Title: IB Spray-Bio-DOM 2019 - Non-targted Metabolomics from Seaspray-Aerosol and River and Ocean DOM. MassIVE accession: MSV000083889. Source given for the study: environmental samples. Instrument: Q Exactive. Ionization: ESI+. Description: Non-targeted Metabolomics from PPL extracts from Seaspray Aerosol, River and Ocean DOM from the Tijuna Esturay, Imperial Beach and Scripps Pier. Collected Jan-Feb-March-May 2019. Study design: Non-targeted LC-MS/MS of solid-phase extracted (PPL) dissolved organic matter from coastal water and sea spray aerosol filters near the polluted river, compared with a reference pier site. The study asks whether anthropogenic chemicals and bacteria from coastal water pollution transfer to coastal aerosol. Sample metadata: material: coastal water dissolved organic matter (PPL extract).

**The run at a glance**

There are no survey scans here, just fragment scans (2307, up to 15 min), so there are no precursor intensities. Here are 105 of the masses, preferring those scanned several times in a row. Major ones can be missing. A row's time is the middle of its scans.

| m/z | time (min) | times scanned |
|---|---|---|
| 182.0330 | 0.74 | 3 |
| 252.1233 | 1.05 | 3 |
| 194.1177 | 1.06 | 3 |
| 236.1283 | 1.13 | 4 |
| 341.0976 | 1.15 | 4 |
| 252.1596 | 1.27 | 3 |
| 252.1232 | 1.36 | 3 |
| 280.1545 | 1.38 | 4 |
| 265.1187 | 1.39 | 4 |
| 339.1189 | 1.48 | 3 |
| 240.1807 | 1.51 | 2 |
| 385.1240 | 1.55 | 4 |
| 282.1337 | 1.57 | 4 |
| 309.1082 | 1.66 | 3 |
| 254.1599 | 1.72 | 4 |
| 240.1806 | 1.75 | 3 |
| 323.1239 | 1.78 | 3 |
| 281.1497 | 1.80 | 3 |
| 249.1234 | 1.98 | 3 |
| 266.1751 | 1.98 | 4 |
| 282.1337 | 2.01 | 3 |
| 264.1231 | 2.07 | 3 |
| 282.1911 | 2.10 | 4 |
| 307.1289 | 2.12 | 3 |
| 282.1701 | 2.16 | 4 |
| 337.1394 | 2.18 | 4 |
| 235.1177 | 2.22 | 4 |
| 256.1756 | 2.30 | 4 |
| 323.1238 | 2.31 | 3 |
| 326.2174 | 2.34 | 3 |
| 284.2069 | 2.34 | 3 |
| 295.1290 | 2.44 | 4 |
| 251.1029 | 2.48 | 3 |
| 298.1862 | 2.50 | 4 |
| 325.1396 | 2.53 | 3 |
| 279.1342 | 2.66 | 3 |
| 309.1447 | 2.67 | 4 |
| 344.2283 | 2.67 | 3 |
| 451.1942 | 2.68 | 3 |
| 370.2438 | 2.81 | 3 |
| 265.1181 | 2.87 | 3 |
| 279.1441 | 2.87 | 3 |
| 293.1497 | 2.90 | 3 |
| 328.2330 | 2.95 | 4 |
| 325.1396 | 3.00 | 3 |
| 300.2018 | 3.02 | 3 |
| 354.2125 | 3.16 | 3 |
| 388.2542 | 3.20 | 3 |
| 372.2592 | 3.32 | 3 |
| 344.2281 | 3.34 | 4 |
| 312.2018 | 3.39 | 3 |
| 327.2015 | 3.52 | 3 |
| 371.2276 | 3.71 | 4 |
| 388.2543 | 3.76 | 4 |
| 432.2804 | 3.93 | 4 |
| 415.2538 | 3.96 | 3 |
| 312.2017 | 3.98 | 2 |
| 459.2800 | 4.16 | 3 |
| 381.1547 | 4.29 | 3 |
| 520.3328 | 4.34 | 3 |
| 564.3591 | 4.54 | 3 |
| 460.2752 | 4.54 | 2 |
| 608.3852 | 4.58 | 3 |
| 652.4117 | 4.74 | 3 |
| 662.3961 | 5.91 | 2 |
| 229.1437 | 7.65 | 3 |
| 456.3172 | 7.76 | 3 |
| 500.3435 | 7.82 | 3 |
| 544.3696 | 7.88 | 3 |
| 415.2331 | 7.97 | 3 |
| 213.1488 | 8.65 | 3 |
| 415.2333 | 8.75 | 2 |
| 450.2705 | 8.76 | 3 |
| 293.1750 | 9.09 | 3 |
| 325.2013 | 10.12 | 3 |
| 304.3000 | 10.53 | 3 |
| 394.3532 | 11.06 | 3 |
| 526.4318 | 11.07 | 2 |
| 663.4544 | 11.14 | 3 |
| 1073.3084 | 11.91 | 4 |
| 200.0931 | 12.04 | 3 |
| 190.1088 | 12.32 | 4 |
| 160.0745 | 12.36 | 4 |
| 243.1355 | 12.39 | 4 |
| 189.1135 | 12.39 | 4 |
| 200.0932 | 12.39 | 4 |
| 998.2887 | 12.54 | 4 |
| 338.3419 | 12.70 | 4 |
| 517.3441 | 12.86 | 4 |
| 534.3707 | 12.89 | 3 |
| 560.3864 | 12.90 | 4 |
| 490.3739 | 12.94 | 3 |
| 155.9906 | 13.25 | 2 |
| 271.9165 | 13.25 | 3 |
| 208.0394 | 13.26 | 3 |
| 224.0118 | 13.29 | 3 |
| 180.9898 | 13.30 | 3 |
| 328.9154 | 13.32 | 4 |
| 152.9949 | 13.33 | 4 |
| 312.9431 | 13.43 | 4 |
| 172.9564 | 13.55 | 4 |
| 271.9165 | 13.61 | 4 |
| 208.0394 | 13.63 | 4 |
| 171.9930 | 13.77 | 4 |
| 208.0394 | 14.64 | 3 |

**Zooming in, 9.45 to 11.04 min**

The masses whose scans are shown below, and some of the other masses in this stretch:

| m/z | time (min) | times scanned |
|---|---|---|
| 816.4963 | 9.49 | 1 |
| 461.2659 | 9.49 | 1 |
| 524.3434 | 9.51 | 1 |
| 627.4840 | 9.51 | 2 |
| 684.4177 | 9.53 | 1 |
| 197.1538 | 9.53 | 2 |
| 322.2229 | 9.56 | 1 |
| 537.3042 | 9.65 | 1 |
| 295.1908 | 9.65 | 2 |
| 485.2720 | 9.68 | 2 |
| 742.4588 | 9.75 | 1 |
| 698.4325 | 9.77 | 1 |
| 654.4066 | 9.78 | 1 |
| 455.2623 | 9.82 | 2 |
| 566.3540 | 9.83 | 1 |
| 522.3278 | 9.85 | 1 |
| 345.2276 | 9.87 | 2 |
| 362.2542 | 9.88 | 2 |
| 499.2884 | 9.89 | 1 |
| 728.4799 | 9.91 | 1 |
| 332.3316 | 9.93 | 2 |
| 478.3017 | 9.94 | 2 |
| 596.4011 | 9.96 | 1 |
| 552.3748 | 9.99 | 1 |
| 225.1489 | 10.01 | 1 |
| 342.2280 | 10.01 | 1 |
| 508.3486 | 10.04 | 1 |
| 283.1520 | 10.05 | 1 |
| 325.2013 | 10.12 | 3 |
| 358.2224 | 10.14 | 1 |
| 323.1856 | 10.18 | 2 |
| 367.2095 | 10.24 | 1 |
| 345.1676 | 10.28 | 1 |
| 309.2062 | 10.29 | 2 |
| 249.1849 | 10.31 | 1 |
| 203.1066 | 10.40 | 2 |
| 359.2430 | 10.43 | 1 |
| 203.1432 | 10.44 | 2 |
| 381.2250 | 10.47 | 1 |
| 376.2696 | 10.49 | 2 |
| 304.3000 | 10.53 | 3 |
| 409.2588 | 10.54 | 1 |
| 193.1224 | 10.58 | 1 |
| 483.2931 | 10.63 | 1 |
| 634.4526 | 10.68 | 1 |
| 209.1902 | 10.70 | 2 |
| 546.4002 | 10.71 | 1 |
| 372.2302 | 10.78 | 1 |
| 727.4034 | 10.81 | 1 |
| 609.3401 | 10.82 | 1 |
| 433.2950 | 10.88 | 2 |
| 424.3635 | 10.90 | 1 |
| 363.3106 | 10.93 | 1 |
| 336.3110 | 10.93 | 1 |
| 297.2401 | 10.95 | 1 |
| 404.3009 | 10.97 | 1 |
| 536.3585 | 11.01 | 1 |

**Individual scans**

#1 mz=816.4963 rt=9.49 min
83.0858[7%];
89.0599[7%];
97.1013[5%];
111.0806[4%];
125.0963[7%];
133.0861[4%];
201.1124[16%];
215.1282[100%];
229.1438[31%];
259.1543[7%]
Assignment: Best ion formula, uncertain: C38H74NO17+. (p = 0.66).
Structure candidates for C38H70O17 [M+NH4]+, most likely first:
  O=C(O)CCCCCCCC(=O)OCCOCCOCCOCCOCCOCCOCCOCCOCCOCCOC(=O)CCCCCCCC(=O)O (in silico): 0.20
  something else: 0.80
Fragment ions:
  259.1543: C13H23O5+
  229.1438: C12H21O4+
  215.1282: C11H19O4+
  201.1124: C10H17O4+
  125.0963: C8H13O+
  111.0806: C7H11O+
  97.1013: C7H13+
  89.0599: C4H9O2+
  83.0858: C6H11+

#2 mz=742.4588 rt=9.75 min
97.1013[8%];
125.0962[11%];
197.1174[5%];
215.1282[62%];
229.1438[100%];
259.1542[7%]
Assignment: Ion C35H68NO15+, likely [M+NH4]+ of C35H64O15; structure open. (p = 0.90).
Structure candidates for C35H64O15 [M+NH4]+, most likely first:
  O=C(O)CCCCCCCCC(=O)OCCOCCOCCOCCOCCOCCOCCOCCOC(=O)CCCCCCCC(=O)O (in silico): 0.13
  something else: 0.87
Fragment ions:
  259.1542: C13H23O5+
  229.1438: C12H21O4+
  215.1282: C11H19O4+
  197.1174: C11H17O3+
  125.0962: C8H13O+
  97.1013: C7H13+

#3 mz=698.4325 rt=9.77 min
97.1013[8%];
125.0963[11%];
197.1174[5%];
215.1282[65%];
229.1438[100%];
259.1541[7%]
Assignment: Ion C33H64NO14+, likely [M+NH4]+ of C33H60O14; structure open. (p = 0.94).
Structure candidates for C33H60O14 [M+NH4]+, most likely first:
  O=C(O)CCCCCCCCC(=O)OCCOCCOCCOCCOCCOCCOCCOC(=O)CCCCCCCC(=O)O (in silico): 0.21
  something else: 0.79
Fragment ions:
  259.1541: C13H23O5+
  229.1438: C12H21O4+
  215.1282: C11H19O4+
  197.1174: C11H17O3+
  125.0963: C8H13O+
  97.1013: C7H13+

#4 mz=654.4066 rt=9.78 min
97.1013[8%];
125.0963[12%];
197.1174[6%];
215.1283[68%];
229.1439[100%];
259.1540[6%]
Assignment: Ion C31H60NO13+, likely [M+NH4]+ of C31H56O13; structure open. (p = 0.97). Class: Carboxylic acids and derivatives.
Structure candidates for C31H56O13 [M+NH4]+, most likely first:
  O=C(O)CCCCCCCCC(=O)OCCOCCOCCOCCOCCOCCOC(=O)CCCCCCCC(=O)O (in silico): 0.22
  something else: 0.78
Fragment ions:
  259.1540: C13H23O5+
  229.1439: C12H21O4+
  215.1283: C11H19O4+
  197.1174: C11H17O3+
  125.0963: C8H13O+
  97.1013: C7H13+

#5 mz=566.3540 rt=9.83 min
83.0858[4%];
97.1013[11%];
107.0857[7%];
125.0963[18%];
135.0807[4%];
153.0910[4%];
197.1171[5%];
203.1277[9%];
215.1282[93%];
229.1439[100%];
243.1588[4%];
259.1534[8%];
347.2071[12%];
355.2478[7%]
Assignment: Ion C27H52NO11+, likely [M+NH4]+ of C27H48O11; structure open. (p = 0.99). Class: Carboxylic acids and derivatives.
Fragment ions:
  355.2478: C20H35O5+
  347.2071: C17H31O7+
  259.1534: C13H23O5+
  243.1588: C13H23O4+
  229.1439: C12H21O4+
  215.1282: C11H19O4+
  203.1277: C10H19O4+
  197.1171: C11H17O3+
  153.0910: C9H13O2+
  135.0807: C9H11O+
  125.0963: C8H13O+
  107.0857: C8H11+
  97.1013: C7H13+
  83.0858: C6H11+

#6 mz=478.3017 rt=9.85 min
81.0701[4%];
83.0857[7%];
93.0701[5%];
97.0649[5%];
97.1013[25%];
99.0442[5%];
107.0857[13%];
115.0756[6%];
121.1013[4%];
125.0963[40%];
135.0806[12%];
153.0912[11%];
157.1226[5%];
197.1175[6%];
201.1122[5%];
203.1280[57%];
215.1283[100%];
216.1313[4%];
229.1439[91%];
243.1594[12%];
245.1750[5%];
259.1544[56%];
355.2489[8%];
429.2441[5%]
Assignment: Ion C23H44NO9+, likely [M+NH4]+ of C23H40O9; structure open. (p = 0.99). Class: Carboxylic acids and derivatives.
Fragment ions:
  355.2489: C20H35O5+
  259.1544: C13H23O5+
  245.1750: C13H25O4+
  243.1594: C13H23O4+
  229.1439: C12H21O4+
  215.1283: C11H19O4+
  203.1280: C10H19O4+
  201.1122: C10H17O4+
  197.1175: C11H17O3+
  157.1226: C9H17O2+
  153.0912: C9H13O2+
  135.0806: C9H11O+
  125.0963: C8H13O+
  121.1013: C9H13+
  115.0756: C6H11O2+
  107.0857: C8H11+
  99.0442: C5H7O2+
  97.1013: C7H13+
  97.0649: C6H9O+
  93.0701: C7H9+
  83.0857: C6H11+
  81.0701: C6H9+

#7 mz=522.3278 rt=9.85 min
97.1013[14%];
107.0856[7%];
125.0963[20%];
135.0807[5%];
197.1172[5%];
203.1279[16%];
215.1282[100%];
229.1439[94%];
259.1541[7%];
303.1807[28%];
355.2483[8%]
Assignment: Ion C25H48NO10+, likely [M+NH4]+ of C25H44O10; structure open. (p = 0.99).
Structure candidates for C25H44O10 [M+NH4]+, most likely first:
  O=C(O)CCCCCCCCC(=O)OCCOCCOCCOC(=O)CCCCCCCC(=O)O (in silico): 0.12
  CC(COCCOC(=O)CCCCCCCC(=O)O)OCCOC(=O)CCCCCCCC(=O)O: 0.07
  COC(=O)CCCCCCCC(=O)OCCOCCOCCOC(=O)CCCCCCCC(=O)O (in silico): 0.05
  something else: 0.76
Fragment ions:
  355.2483: C20H35O5+
  303.1807: C15H27O6+
  259.1541: C13H23O5+
  229.1439: C12H21O4+
  215.1282: C11H19O4+
  203.1279: C10H19O4+
  197.1172: C11H17O3+
  135.0807: C9H11O+
  125.0963: C8H13O+
  107.0856: C8H11+
  97.1013: C7H13+

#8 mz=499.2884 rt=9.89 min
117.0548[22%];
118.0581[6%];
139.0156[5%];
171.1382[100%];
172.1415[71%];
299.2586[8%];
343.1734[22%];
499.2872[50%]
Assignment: Small ions: 171.1382 C10H19O2+, 117.0548 C5H9O3+. Formula: undetermined. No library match.

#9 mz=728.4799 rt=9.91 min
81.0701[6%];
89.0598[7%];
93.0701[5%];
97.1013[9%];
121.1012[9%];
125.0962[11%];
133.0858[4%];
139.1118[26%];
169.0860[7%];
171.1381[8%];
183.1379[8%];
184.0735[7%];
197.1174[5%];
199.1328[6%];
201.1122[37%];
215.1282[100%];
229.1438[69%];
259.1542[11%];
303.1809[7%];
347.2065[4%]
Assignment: Tentative formulas, best first: C35H70NO14+, score 0.66. If right, neutral C35H66O14, [M+NH4]+. Under C35H70NO14+: peaks explained: 347.2065 C17H31O7+, 303.1809 C15H27O6+, 259.1542 C13H23O5+, 229.1438 C12H21O4+, 215.1282 C11H19O4+, 201.1122 C10H17O4+, 199.1328 C11H19O3+, 197.1174 C11H17O3+, 183.1379 C11H19O2+, 171.1381 C10H19O2+, 169.0860 C9H13O3+, 139.1118 C9H15O+, 125.0962 C8H13O+, 121.1012 C9H13+, 97.1013 C7H13+, 93.0701 C7H9+, 89.0598 C4H9O2+, 81.0701 C6H9+. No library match.

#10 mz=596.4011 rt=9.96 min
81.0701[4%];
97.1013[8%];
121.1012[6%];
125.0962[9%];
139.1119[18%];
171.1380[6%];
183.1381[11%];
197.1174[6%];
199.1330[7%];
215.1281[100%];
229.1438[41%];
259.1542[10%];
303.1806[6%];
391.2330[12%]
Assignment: Tentative formulas, best first: C29H58NO11+, score 0.80. If right, neutral C29H54O11, [M+NH4]+. Under C29H58NO11+: assigned product ions: 391.2330 C19H35O8+, 303.1806 C15H27O6+, 259.1542 C13H23O5+, 229.1438 C12H21O4+, 215.1281 C11H19O4+, 199.1330 C11H19O3+, 197.1174 C11H17O3+, 183.1381 C11H19O2+, 171.1380 C10H19O2+, 139.1119 C9H15O+, 125.0962 C8H13O+, 121.1012 C9H13+, 97.1013 C7H13+, 81.0701 C6H9+. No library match.

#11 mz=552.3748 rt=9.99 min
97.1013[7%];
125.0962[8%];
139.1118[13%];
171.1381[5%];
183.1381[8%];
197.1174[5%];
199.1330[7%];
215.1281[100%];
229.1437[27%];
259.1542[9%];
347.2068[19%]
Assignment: Ion C27H54NO10+, likely [M+NH4]+ of C27H50O10; structure open. (p = 0.99).
Fragment ions:
  347.2068: C17H31O7+
  259.1542: C13H23O5+
  229.1437: C12H21O4+
  215.1281: C11H19O4+
  199.1330: C11H19O3+
  197.1174: C11H17O3+
  183.1381: C11H19O2+
  171.1381: C10H19O2+
  139.1118: C9H15O+
  125.0962: C8H13O+
  97.1013: C7H13+

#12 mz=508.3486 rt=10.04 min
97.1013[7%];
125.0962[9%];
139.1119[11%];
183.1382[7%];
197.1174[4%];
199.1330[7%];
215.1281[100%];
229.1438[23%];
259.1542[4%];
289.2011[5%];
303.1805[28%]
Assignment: Ion C25H50NO9+, likely [M+NH4]+ of C25H46O9; structure open. (p = 0.97).
Fragment ions:
  303.1805: C15H27O6+
  289.2011: C15H29O5+
  259.1542: C13H23O5+
  229.1438: C12H21O4+
  215.1281: C11H19O4+
  199.1330: C11H19O3+
  197.1174: C11H17O3+
  183.1382: C11H19O2+
  139.1119: C9H15O+
  125.0962: C8H13O+
  97.1013: C7H13+

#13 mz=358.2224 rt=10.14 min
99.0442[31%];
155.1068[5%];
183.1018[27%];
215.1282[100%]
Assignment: Best ion formula, uncertain: C18H32NO6+. This ion alone may not settle the call. (p = 0.70).
Fragment ions:
  215.1282: C11H19O4+
  183.1018: C10H15O3+
  155.1068: C9H15O2+
  99.0442: C5H7O2+

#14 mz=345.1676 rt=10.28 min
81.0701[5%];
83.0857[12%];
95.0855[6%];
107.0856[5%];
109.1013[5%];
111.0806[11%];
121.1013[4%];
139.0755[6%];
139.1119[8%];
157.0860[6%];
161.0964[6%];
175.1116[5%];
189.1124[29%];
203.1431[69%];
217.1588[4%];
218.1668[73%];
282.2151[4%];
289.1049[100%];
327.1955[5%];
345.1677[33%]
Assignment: The ion is C18H26NaO5+. This ion alone may not settle the call. (p = 0.93).
Fragment ions:
  345.1677: precursor
  289.1049: C14H18NaO5+
  218.1668: C15H22O+•
  217.1588: C15H21O+
  203.1431: C14H19O+
  189.1124: C9H17O4+
  175.1116: C12H15O+
  161.0964: C11H13O+
  157.0860: C8H13O3+
  139.1119: C9H15O+
  139.0755: C8H11O2+
  121.1013: C9H13+
  111.0806: C7H11O+
  109.1013: C8H13+
  107.0856: C8H11+
  95.0855: C7H11+
  83.0857: C6H11+
  81.0701: C6H9+

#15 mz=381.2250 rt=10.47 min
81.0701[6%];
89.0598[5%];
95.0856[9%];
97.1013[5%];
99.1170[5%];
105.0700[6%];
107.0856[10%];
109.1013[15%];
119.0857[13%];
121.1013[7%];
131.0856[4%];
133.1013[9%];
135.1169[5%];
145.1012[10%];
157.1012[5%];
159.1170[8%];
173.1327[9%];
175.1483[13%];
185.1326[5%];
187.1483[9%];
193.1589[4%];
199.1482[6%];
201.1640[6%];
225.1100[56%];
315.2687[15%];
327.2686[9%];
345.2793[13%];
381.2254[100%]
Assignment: Ion C19H34NaO6+, likely [M+Na]+ of C19H34O6; structure open. (p = 0.90). Class: Fatty Acyls. This ion alone may not settle the call.
Fragment ions:
  381.2254: precursor
  225.1100: C10H18NaO4+
  201.1640: C15H21+
  199.1482: C15H19+
  193.1589: C13H21O+
  187.1483: C14H19+
  185.1326: C14H17+
  175.1483: C13H19+
  173.1327: C13H17+
  159.1170: C12H15+
  157.1012: C12H13+
  145.1012: C11H13+
  135.1169: C10H15+
  131.0856: C10H11+
  121.1013: C9H13+
  119.0857: C9H11+
  109.1013: C8H13+
  107.0856: C8H11+
  105.0700: C8H9+
  99.1170: C7H15+
  97.1013: C7H13+
  95.0856: C7H11+
  89.0598: C4H9O2+
  81.0701: C6H9+

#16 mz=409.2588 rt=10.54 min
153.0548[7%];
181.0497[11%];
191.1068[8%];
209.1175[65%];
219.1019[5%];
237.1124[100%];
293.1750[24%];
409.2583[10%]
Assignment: Best ion formula, uncertain: C23H37O6+. (p = 0.85).
Fragment ions:
  409.2583: precursor
  293.1750: C17H25O4+
  237.1124: C13H17O4+
  219.1019: C13H15O3+
  209.1175: C12H17O3+
  191.1068: C12H15O2+
  181.0497: C9H9O4+
  153.0548: C8H9O3+

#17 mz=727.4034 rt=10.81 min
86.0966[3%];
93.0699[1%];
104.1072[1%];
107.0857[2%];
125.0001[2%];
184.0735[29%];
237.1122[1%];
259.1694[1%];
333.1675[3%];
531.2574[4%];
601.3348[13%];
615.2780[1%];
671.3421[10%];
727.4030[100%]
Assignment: Mass differences fit C4H8 to 671.3421. Small ions: 107.0857 C8H11+, 93.0699 C7H9+, 86.0966 C5H12N+. Formula: undetermined. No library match.

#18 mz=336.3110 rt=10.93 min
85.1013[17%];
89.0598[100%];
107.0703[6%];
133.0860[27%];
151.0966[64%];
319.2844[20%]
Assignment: [M+NH4]+ of C18H38O4; probably Triethylene Glycol Monododecyl Ether, CCCCCCCCCCCCOCCOCCOCCO or a near isomer. (p = 0.72). Class: Organooxygen compounds.
Fragment ions:
  319.2844: C18H39O4+
  151.0966: C6H15O4+
  107.0703: C4H11O3+
  85.1013: C6H13+

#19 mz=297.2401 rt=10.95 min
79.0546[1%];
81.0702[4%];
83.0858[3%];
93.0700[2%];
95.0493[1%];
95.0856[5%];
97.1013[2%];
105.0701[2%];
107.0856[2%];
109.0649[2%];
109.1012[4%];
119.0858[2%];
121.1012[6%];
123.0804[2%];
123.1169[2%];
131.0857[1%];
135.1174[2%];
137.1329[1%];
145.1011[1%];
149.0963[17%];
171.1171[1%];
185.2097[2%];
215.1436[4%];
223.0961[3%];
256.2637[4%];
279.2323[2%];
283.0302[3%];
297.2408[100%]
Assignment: The ion is C16H34NaO3+. This ion alone may not settle the call.

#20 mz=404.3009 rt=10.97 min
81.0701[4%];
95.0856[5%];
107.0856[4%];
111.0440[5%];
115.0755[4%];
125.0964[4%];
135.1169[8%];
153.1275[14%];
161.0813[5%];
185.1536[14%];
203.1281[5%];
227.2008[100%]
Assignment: Ion C21H42NO6+, likely [M+NH4]+ of C21H38O6; structure open. (p = 0.97). Class: Fatty Acyls.
Fragment ions:
  227.2008: C14H27O2+
  203.1281: C10H19O4+
  185.1536: C11H21O2+
  161.0813: C7H13O4+
  153.1275: C10H17O+
  135.1169: C10H15+
  125.0964: C8H13O+
  115.0755: C6H11O2+
  111.0440: C6H7O2+
  107.0856: C8H11+
  95.0856: C7H11+
  81.0701: C6H9+

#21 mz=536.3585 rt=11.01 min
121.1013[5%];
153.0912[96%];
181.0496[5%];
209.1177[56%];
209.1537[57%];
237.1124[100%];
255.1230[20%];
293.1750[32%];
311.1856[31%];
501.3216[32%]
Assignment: Best ion formula, uncertain: C30H50NO7+. (p = 0.87).
Fragment ions:
  501.3216: C30H45O6+
  311.1856: C17H27O5+
  293.1750: C17H25O4+
  255.1230: C13H19O5+
  237.1124: C13H17O4+
  209.1537: C13H21O2+
  209.1177: C12H17O3+
  181.0496: C9H9O4+
  153.0912: C9H13O2+
  121.1013: C9H13+

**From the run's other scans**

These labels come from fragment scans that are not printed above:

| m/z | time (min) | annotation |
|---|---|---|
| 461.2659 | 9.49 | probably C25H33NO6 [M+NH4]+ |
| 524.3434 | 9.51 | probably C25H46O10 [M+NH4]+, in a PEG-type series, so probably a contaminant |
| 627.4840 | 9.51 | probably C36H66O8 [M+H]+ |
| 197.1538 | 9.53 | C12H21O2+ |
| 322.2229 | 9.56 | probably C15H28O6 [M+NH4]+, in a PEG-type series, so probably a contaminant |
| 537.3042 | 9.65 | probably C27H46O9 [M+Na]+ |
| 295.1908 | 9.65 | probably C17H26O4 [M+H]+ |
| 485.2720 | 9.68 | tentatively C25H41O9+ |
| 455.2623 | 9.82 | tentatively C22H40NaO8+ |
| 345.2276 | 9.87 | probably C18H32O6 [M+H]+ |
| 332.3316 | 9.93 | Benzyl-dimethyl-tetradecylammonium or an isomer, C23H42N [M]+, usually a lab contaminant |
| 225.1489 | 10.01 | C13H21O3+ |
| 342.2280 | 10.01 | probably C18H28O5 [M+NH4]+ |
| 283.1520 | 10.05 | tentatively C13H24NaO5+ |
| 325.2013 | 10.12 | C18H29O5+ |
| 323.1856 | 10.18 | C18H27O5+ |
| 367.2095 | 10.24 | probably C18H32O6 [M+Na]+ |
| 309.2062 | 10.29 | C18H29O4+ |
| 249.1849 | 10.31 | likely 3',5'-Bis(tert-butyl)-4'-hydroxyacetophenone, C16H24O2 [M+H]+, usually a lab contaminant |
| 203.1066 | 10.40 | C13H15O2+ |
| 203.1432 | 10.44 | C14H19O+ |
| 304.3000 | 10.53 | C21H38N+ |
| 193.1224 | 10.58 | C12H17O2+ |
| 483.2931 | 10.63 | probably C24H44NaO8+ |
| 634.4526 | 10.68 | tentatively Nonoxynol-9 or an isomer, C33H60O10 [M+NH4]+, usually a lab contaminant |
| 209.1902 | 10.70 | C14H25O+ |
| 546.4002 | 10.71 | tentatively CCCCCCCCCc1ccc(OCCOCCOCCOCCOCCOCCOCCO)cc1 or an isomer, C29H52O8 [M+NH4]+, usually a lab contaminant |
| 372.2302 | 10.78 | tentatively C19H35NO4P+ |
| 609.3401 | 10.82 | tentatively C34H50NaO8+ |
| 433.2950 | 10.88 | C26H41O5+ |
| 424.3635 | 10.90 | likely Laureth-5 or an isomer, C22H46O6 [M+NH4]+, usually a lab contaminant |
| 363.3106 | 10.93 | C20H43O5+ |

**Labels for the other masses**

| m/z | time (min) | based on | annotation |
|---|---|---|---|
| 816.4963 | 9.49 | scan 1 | tentatively C38H74NO17+ |
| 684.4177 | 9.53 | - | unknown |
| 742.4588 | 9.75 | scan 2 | probably C35H64O15 [M+NH4]+, in a PEG-type series, so probably a contaminant |
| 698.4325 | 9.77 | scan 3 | probably C33H60O14 [M+NH4]+, in a PEG-type series, so probably a contaminant |
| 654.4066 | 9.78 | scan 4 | probably C31H56O13 [M+NH4]+, in a PEG-type series, so probably a contaminant |
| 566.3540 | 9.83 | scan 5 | probably C27H48O11 [M+NH4]+, in a PEG-type series, so probably a contaminant |
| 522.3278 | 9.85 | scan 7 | probably C25H44O10 [M+NH4]+, in a PEG-type series, so probably a contaminant |
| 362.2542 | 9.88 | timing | probably [M+NH4]+ of the molecule that gives 345.2276 (C18H32O6) |
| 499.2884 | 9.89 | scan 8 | unknown |
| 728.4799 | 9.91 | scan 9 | unknown |
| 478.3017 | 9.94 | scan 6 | probably C23H40O9 [M+NH4]+, in a PEG-type series, so probably a contaminant |
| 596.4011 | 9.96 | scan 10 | unknown |
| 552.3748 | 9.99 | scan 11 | probably C27H50O10 [M+NH4]+ |
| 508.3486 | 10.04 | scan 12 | probably C25H46O9 [M+NH4]+ |
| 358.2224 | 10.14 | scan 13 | tentatively C18H32NO6+ |
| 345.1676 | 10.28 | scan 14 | probably C18H26NaO5+ |
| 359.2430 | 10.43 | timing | probably [M+H]+ of the molecule that gives 381.2250 (C19H34O6) |
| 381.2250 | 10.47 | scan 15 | probably C19H34O6 [M+Na]+ |
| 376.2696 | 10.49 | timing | probably [M+NH4]+ of the molecule that gives 381.2250 (C19H34O6) |
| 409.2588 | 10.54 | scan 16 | tentatively C23H37O6+ |
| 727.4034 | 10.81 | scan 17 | unknown |
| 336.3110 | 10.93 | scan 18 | likely Triethylene Glycol Monododecyl Ether or an isomer, C18H38O4 [M+NH4]+, usually a lab contaminant |
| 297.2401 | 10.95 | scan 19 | probably C16H34NaO3+ |
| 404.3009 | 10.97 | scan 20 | probably C21H38O6 [M+NH4]+ |
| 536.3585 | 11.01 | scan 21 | tentatively C30H50NO7+ |

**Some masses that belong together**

- At 9.87 min, 2 masses probably come from one molecule, C18H32O6: 345.2276 [M+H]+ and 362.2542 [M+NH4]+.
- At 10.47 min, 3 masses probably come from one molecule, C19H34O6: 381.2250 [M+Na]+, 359.2430 [M+H]+ and 376.2696 [M+NH4]+.